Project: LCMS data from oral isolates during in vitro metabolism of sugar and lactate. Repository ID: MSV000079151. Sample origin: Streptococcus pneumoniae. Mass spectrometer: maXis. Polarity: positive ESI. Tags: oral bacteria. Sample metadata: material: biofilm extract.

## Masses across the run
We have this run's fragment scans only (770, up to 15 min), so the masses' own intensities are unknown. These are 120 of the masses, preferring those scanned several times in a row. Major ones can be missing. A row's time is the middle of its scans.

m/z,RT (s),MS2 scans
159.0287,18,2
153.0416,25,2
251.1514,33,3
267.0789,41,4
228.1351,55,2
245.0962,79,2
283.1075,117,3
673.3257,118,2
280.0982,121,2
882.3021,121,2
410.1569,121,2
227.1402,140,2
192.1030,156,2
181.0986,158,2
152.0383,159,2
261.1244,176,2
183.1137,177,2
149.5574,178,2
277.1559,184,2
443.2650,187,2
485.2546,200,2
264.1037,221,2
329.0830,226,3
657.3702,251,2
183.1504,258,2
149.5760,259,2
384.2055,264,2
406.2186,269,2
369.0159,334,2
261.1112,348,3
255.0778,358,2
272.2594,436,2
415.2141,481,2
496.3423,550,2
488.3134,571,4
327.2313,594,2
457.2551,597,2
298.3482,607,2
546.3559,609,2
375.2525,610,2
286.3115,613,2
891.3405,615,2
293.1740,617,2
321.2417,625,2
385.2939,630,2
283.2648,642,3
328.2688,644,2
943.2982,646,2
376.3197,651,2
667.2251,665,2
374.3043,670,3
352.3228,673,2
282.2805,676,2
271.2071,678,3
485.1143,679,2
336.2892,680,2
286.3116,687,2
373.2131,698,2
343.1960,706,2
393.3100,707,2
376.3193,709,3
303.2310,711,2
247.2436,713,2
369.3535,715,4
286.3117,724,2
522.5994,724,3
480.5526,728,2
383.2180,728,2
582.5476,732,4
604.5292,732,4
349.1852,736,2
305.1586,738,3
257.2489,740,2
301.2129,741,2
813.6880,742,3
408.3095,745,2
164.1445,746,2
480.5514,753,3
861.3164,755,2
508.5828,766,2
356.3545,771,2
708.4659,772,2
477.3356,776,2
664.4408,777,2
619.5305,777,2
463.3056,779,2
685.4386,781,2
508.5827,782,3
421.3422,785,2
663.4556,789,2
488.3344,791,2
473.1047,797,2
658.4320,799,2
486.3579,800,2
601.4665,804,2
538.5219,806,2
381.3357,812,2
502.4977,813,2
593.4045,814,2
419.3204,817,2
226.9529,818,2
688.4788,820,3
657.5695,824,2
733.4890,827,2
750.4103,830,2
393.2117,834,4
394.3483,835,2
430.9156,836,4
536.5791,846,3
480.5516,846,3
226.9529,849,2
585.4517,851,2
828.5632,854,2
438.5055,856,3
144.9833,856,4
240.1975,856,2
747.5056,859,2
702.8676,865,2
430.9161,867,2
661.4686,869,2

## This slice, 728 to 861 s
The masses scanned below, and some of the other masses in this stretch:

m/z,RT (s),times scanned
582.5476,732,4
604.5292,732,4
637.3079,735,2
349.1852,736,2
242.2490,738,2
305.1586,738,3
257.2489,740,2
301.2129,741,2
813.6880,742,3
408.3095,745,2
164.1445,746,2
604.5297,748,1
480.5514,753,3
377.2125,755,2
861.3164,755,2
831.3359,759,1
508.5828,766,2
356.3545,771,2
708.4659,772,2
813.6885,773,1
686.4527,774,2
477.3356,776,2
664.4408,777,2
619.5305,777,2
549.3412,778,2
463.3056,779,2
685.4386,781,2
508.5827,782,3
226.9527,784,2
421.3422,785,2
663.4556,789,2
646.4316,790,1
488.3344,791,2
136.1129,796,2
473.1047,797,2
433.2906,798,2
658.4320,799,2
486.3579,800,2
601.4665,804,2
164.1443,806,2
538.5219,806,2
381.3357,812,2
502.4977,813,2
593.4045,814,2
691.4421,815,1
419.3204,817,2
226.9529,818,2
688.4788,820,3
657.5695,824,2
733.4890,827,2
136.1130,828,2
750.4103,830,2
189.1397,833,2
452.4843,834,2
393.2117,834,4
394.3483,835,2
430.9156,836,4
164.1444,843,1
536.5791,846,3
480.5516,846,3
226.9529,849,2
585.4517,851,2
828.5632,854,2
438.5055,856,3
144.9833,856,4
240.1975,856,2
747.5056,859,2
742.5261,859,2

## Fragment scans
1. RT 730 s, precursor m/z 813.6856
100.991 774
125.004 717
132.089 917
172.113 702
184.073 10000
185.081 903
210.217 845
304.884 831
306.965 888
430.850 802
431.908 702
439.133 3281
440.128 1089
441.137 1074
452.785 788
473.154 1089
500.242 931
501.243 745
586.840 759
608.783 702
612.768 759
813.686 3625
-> Assigned ions: 184.073 C5H15NO4P+, 172.113 C12H14N+. SM 42:2;O2, C47H93N2O6P, [M+H]+; sphingomyelin by its class-specific fragments. Only the total of carbons and double bonds is known.

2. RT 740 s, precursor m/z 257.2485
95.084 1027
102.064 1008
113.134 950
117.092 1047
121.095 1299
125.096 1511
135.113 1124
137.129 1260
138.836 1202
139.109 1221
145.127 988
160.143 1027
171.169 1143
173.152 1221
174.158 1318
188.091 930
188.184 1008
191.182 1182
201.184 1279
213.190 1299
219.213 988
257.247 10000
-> Fragment formulas: 201.184 C12H25O2+, 125.096 C8H13O+. Ion formula probably C16H33O2+.

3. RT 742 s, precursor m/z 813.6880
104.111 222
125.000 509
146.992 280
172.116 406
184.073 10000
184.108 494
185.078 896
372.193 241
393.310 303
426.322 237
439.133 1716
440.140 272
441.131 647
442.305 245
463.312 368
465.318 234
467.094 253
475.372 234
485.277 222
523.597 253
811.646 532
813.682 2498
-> Level 3: SM 42:2;O2 | C47H93N2O6P | [M+H]+.

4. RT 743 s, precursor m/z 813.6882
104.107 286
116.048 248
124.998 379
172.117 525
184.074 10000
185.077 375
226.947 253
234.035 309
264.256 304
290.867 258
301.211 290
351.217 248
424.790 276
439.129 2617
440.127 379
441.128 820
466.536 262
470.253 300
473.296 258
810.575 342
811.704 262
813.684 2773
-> sphingomyelin; SM 42:2;O2; C47H93N2O6P; [M+H]+.

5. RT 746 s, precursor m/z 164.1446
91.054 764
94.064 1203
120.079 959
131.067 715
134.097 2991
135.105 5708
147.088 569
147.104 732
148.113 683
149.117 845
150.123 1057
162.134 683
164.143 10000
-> Fragments: 134.097 C9H12N+, 120.079 C8H10N+, 94.064 C6H8N+, 91.054 C7H7+. C11H18N+; most likely C11H17N as [M+H]+. No structure assigned. Confidence 0.97.
Structure candidates for C11H17N [M+H]+, most likely first:
2,6-dipropylpyridine, CCCc1cccc(CCC)n1 0.08
2-butan-2-yl-4,5-dimethylpyridine, CCC(C)c1cc(C)c(C)cn1 0.08
none of these 0.84

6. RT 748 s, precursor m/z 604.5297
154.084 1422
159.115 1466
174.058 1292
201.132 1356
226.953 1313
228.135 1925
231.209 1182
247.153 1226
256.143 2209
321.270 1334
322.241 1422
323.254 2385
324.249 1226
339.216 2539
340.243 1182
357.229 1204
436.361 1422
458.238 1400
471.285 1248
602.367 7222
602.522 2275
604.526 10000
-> Ion formula probably C36H71NNaO4+. Another ion of the same compound would help confirm this.

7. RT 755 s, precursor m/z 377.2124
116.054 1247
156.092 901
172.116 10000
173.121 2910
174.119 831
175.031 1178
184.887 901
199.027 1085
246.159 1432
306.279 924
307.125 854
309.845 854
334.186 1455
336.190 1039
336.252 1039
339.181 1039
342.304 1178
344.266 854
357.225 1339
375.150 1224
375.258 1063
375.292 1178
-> Assigned product ions: 172.116 C9H18NS+, 116.054 C5H10NS+. Ion formula probably C18H37N2S3+.

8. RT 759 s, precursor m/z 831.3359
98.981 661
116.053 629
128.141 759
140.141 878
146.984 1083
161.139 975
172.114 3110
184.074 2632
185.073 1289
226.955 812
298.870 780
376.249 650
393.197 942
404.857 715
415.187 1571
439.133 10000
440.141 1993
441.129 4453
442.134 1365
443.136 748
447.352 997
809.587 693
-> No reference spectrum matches. No confident formula. By mass alone: 161.139 C6H17N4O+, 128.141 C8H18N+.

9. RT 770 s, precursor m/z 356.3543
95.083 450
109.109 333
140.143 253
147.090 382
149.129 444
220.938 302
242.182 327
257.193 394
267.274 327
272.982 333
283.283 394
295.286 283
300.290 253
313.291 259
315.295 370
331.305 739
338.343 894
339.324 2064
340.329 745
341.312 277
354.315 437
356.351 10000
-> Fragments: 339.324 C22H43O2+, 338.343 C22H44NO+, 300.290 C18H38NO2+, 140.143 C9H18N+. C22H46NO2+; most likely C22H45NO2 as [M+H]+. No structure assigned.

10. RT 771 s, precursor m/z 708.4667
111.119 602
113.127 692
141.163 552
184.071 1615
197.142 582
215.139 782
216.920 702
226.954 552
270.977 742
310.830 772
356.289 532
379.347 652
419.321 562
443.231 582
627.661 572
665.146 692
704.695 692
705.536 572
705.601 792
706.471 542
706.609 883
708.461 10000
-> Ion formula probably C39H67NO8P+. This scan alone may not settle the call.

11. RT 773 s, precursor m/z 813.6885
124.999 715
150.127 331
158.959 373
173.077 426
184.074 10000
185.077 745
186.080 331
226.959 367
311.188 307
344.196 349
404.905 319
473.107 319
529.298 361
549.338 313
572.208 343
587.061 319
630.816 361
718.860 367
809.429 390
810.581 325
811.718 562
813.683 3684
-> Level 3: SM 42:2;O2 | C47H93N2O6P | [M+H]+.

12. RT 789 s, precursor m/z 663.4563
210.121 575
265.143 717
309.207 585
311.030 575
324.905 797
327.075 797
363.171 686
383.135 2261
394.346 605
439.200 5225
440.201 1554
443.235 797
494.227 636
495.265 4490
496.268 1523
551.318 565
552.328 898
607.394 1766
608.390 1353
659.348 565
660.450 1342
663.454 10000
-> Peaks explained: 495.265 C30H40O4P+, 439.200 C26H32O4P+. Composition C42H64O4P+; not identified further. Confidence 0.98. Likely class: Organic phosphoric acids and derivatives.
Structure candidates for C42H63O4P [M+H]+, most likely first:
Tris(2,4-di-tert-butylphenyl)phosphate, CC(C)(C)c1ccc(OP(=O)(Oc2ccc(C(C)(C)C)cc2C(C)(C)C)Oc2ccc(C(C)(C)C)cc2C(C)(C)C)c(C(C)(C)C)c1 0.10
none of these 0.90

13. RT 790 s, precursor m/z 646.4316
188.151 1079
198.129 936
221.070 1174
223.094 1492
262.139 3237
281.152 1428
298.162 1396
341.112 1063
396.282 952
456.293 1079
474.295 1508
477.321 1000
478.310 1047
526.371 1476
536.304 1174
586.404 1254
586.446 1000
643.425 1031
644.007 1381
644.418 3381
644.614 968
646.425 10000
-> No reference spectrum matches. Ranked ion formulas (unconfirmed): C37H60NO8+, score 0.10. Neutral losses: C2H4O2 to 586.404.

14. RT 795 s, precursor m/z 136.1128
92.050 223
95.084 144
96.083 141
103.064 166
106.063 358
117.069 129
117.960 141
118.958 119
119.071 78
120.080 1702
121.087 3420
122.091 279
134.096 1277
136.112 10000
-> Fragment formulas: 120.080 C8H10N+, 106.063 C7H8N+. Composition C9H14N+; not identified further. Confidence 1.00.

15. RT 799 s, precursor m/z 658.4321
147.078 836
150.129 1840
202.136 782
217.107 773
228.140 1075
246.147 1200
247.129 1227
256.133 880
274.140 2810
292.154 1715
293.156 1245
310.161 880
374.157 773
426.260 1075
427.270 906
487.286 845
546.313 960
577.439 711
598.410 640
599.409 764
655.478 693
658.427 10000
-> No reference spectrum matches. No confident formula. Neutral losses: C2H4O2 to 598.410. By mass alone: 150.129 C10H16N+.

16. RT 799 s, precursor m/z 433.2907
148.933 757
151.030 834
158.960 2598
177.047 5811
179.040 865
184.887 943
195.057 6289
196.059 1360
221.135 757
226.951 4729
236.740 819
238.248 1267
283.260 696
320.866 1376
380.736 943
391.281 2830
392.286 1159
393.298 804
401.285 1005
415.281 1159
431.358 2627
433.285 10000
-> C25H41N2O2S+; most likely C25H40N2O2S as [M+H]+. No structure assigned. Confidence 0.92. Likely class: Benzothiazoles. This scan alone may not settle the call.
Structure candidates for C25H40N2O2S [M+H]+, most likely first:
CCCCCCCCCCCCCCCC(=O)OCCNc1nc2ccccc2s1 (in silico) 0.11
none of these 0.89

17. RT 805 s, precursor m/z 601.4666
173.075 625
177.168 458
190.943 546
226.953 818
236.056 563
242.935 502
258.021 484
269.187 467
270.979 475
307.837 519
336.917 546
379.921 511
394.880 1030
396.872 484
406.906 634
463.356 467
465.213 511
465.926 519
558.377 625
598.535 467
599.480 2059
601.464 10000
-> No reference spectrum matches. No confident formula.

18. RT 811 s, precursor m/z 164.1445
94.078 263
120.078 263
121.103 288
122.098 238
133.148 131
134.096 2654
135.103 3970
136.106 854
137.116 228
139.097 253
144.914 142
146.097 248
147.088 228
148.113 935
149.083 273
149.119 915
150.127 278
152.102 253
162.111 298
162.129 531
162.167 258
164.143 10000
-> Fragment formulas: 148.113 C10H14N+, 134.096 C9H12N+. C11H18N+; most likely C11H17N as [M+H]+. No structure assigned. Confidence 0.97. Likely class: Pyridines and derivatives.

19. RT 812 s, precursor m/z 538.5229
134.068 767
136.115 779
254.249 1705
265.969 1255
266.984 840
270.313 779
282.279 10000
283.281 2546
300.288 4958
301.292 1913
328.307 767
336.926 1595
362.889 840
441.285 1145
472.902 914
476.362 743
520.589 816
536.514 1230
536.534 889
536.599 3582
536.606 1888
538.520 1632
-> Assigned ions: 300.288 C18H38NO2+, 282.279 C18H36NO+, 270.313 C18H40N+, 254.249 C16H32NO+. Composition C34H68NO3+; not identified further. Confidence 0.98.

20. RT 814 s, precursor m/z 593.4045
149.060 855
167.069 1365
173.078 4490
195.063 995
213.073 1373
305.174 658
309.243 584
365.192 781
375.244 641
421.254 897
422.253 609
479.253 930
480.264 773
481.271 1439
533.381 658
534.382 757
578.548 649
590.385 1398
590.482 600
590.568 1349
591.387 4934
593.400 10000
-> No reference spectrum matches. No confident formula. Neutral losses: C2H4O2 to 533.381.

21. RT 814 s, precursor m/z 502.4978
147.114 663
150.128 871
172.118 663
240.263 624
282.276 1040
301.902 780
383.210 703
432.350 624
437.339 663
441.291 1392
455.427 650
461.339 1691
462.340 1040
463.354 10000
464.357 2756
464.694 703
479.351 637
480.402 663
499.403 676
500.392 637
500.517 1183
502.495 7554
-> Ion formula probably C32H65NNaO+. Another ion of the same compound would help confirm this. Some main peaks are unassigned, so the spectrum may be mixed.

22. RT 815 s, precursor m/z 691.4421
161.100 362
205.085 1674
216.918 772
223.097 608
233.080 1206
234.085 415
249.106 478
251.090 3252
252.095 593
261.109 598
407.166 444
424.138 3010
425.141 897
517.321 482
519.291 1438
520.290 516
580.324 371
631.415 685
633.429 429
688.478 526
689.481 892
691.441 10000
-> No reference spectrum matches. No confident formula. Neutral losses: C2H4O2 to 631.415.

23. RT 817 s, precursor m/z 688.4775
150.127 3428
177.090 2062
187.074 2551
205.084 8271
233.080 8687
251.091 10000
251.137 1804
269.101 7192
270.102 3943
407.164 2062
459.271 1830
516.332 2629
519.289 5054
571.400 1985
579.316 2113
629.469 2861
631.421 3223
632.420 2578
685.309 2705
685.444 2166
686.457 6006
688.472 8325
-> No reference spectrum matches. Ranked ion formulas (unconfirmed): C40H66NO8+, score 0.18.

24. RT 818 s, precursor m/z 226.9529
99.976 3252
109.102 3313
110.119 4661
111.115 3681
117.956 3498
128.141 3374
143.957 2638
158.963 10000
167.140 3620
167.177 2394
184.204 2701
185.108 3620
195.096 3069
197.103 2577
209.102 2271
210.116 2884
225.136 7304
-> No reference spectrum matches. No confident formula.

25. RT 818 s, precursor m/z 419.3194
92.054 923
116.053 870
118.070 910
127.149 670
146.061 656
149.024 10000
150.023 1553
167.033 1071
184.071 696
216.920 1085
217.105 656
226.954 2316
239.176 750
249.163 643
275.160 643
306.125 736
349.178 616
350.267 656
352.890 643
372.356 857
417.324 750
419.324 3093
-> Assigned ions: 167.033 C8H7O4+, 149.024 C8H5O3+, 127.149 C9H19+. C26H43O4+; most likely C26H42O4 as [M+H]+. No structure assigned. Confidence 0.82.
Structure candidates for C26H42O4 [M+H]+, most likely first:
Diisononyl phthalate, CC(C)CCCCCCOC(=O)c1ccccc1C(=O)OCCCCCCC(C)C 0.10
Dinonyl phthalate, CCCCCCCCCOC(=O)c1ccccc1C(=O)OCCCCCCCCC 0.07
Di(2-nonyl) phthalate, CCCCCCCC(C)OC(=O)c1ccccc1C(=O)OC(C)CCCCCCC 0.05
Octyl decyl phthalate, CCCCCCCCCCOC(=O)c1ccccc1C(=O)OCCCCCCCC 0.03
none of these 0.75

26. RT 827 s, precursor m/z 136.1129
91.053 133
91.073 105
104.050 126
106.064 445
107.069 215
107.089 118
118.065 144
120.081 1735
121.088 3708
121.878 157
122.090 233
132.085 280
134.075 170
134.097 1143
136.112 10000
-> Assigned ions: 120.081 C8H10N+, 106.064 C7H8N+. Composition C9H14N+; not identified further. Confidence 1.00. Likely class: Pyridines and derivatives.

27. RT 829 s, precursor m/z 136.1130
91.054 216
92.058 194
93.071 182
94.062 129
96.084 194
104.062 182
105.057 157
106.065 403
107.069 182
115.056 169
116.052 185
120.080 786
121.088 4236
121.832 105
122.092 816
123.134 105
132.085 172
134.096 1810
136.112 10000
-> Assigned ions: 120.080 C8H10N+, 106.065 C7H8N+, 93.071 C7H9+, 91.054 C7H7+. Composition C9H14N+; not identified further. Confidence 1.00. Likely class: Pyridines and derivatives.

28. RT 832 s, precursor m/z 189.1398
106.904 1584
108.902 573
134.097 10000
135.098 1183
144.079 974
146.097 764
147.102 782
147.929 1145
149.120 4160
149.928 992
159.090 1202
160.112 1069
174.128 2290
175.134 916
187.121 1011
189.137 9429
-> Assigned ions: 160.112 C11H14N+, 159.090 C10H11N2+, 146.097 C10H12N+, 144.079 C10H10N+, 134.097 C9H12N+. Ion formula probably C12H17N2+. Confidence 0.77.

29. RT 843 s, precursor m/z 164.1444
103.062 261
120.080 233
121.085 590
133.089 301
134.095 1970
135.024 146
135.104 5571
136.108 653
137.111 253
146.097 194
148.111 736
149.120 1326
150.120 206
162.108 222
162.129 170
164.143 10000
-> Assigned product ions: 148.111 C10H14N+, 134.095 C9H12N+, 120.080 C8H10N+. C11H18N+; most likely C11H17N as [M+H]+. No structure assigned. Confidence 0.99. Likely class: Pyridines and derivatives.

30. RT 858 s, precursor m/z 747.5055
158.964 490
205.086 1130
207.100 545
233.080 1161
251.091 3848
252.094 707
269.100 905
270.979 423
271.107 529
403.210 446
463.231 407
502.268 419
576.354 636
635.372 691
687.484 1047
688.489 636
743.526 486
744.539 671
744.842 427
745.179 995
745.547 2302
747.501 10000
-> Ion formula probably C43H71O10+. Confidence 0.69.

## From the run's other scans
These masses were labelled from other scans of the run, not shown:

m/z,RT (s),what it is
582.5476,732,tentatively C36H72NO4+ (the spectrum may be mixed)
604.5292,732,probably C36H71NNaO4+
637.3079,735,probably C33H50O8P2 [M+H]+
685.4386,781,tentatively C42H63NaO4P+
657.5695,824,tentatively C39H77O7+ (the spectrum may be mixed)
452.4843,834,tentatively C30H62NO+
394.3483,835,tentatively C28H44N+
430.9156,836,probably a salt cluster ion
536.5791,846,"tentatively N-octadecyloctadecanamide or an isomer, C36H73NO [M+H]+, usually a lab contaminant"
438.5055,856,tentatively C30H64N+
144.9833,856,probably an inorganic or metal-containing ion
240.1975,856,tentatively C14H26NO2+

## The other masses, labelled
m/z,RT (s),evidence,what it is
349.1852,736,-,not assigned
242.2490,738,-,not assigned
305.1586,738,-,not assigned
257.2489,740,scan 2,tentatively C16H33O2+
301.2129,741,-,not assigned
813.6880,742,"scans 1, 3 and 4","SM 42:2;O2, C47H93N2O6P [M+H]+"
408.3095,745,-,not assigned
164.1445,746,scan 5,probably C11H17N [M+H]+
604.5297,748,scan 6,tentatively C36H71NNaO4+
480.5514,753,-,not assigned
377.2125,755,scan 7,tentatively C18H37N2S3+
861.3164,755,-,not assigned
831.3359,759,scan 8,not assigned
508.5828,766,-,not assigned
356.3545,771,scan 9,probably C22H45NO2 [M+H]+
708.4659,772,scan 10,tentatively C39H67NO8P+
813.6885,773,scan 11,"SM 42:2;O2, C47H93N2O6P [M+H]+"
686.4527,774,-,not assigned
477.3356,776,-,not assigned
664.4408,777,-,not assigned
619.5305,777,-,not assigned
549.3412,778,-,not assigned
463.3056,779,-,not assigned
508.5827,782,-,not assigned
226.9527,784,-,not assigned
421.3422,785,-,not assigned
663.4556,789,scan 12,C42H64O4P+
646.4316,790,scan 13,not assigned
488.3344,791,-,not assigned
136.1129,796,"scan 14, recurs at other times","C9H14N+ (perhaps background, or a peak's tail)"
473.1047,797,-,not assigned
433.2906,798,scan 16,probably C25H40N2O2S [M+H]+
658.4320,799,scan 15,not assigned
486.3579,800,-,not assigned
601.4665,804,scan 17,not assigned
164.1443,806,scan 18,probably C11H17N [M+H]+
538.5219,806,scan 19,C34H68NO3+
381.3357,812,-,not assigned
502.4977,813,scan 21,tentatively C32H65NNaO+ (the spectrum may be mixed)
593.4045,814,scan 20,not assigned
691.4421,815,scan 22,not assigned
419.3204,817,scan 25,probably C26H42O4 [M+H]+
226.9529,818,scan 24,not assigned
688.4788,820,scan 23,not assigned
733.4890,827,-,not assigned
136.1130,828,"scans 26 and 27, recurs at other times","C9H14N+ (perhaps background, or a peak's tail)"
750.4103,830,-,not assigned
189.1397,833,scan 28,tentatively C12H17N2+
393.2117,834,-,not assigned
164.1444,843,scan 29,probably C11H17N [M+H]+
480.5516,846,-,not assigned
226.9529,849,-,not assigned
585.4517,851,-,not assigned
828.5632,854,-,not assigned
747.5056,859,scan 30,tentatively C43H71O10+
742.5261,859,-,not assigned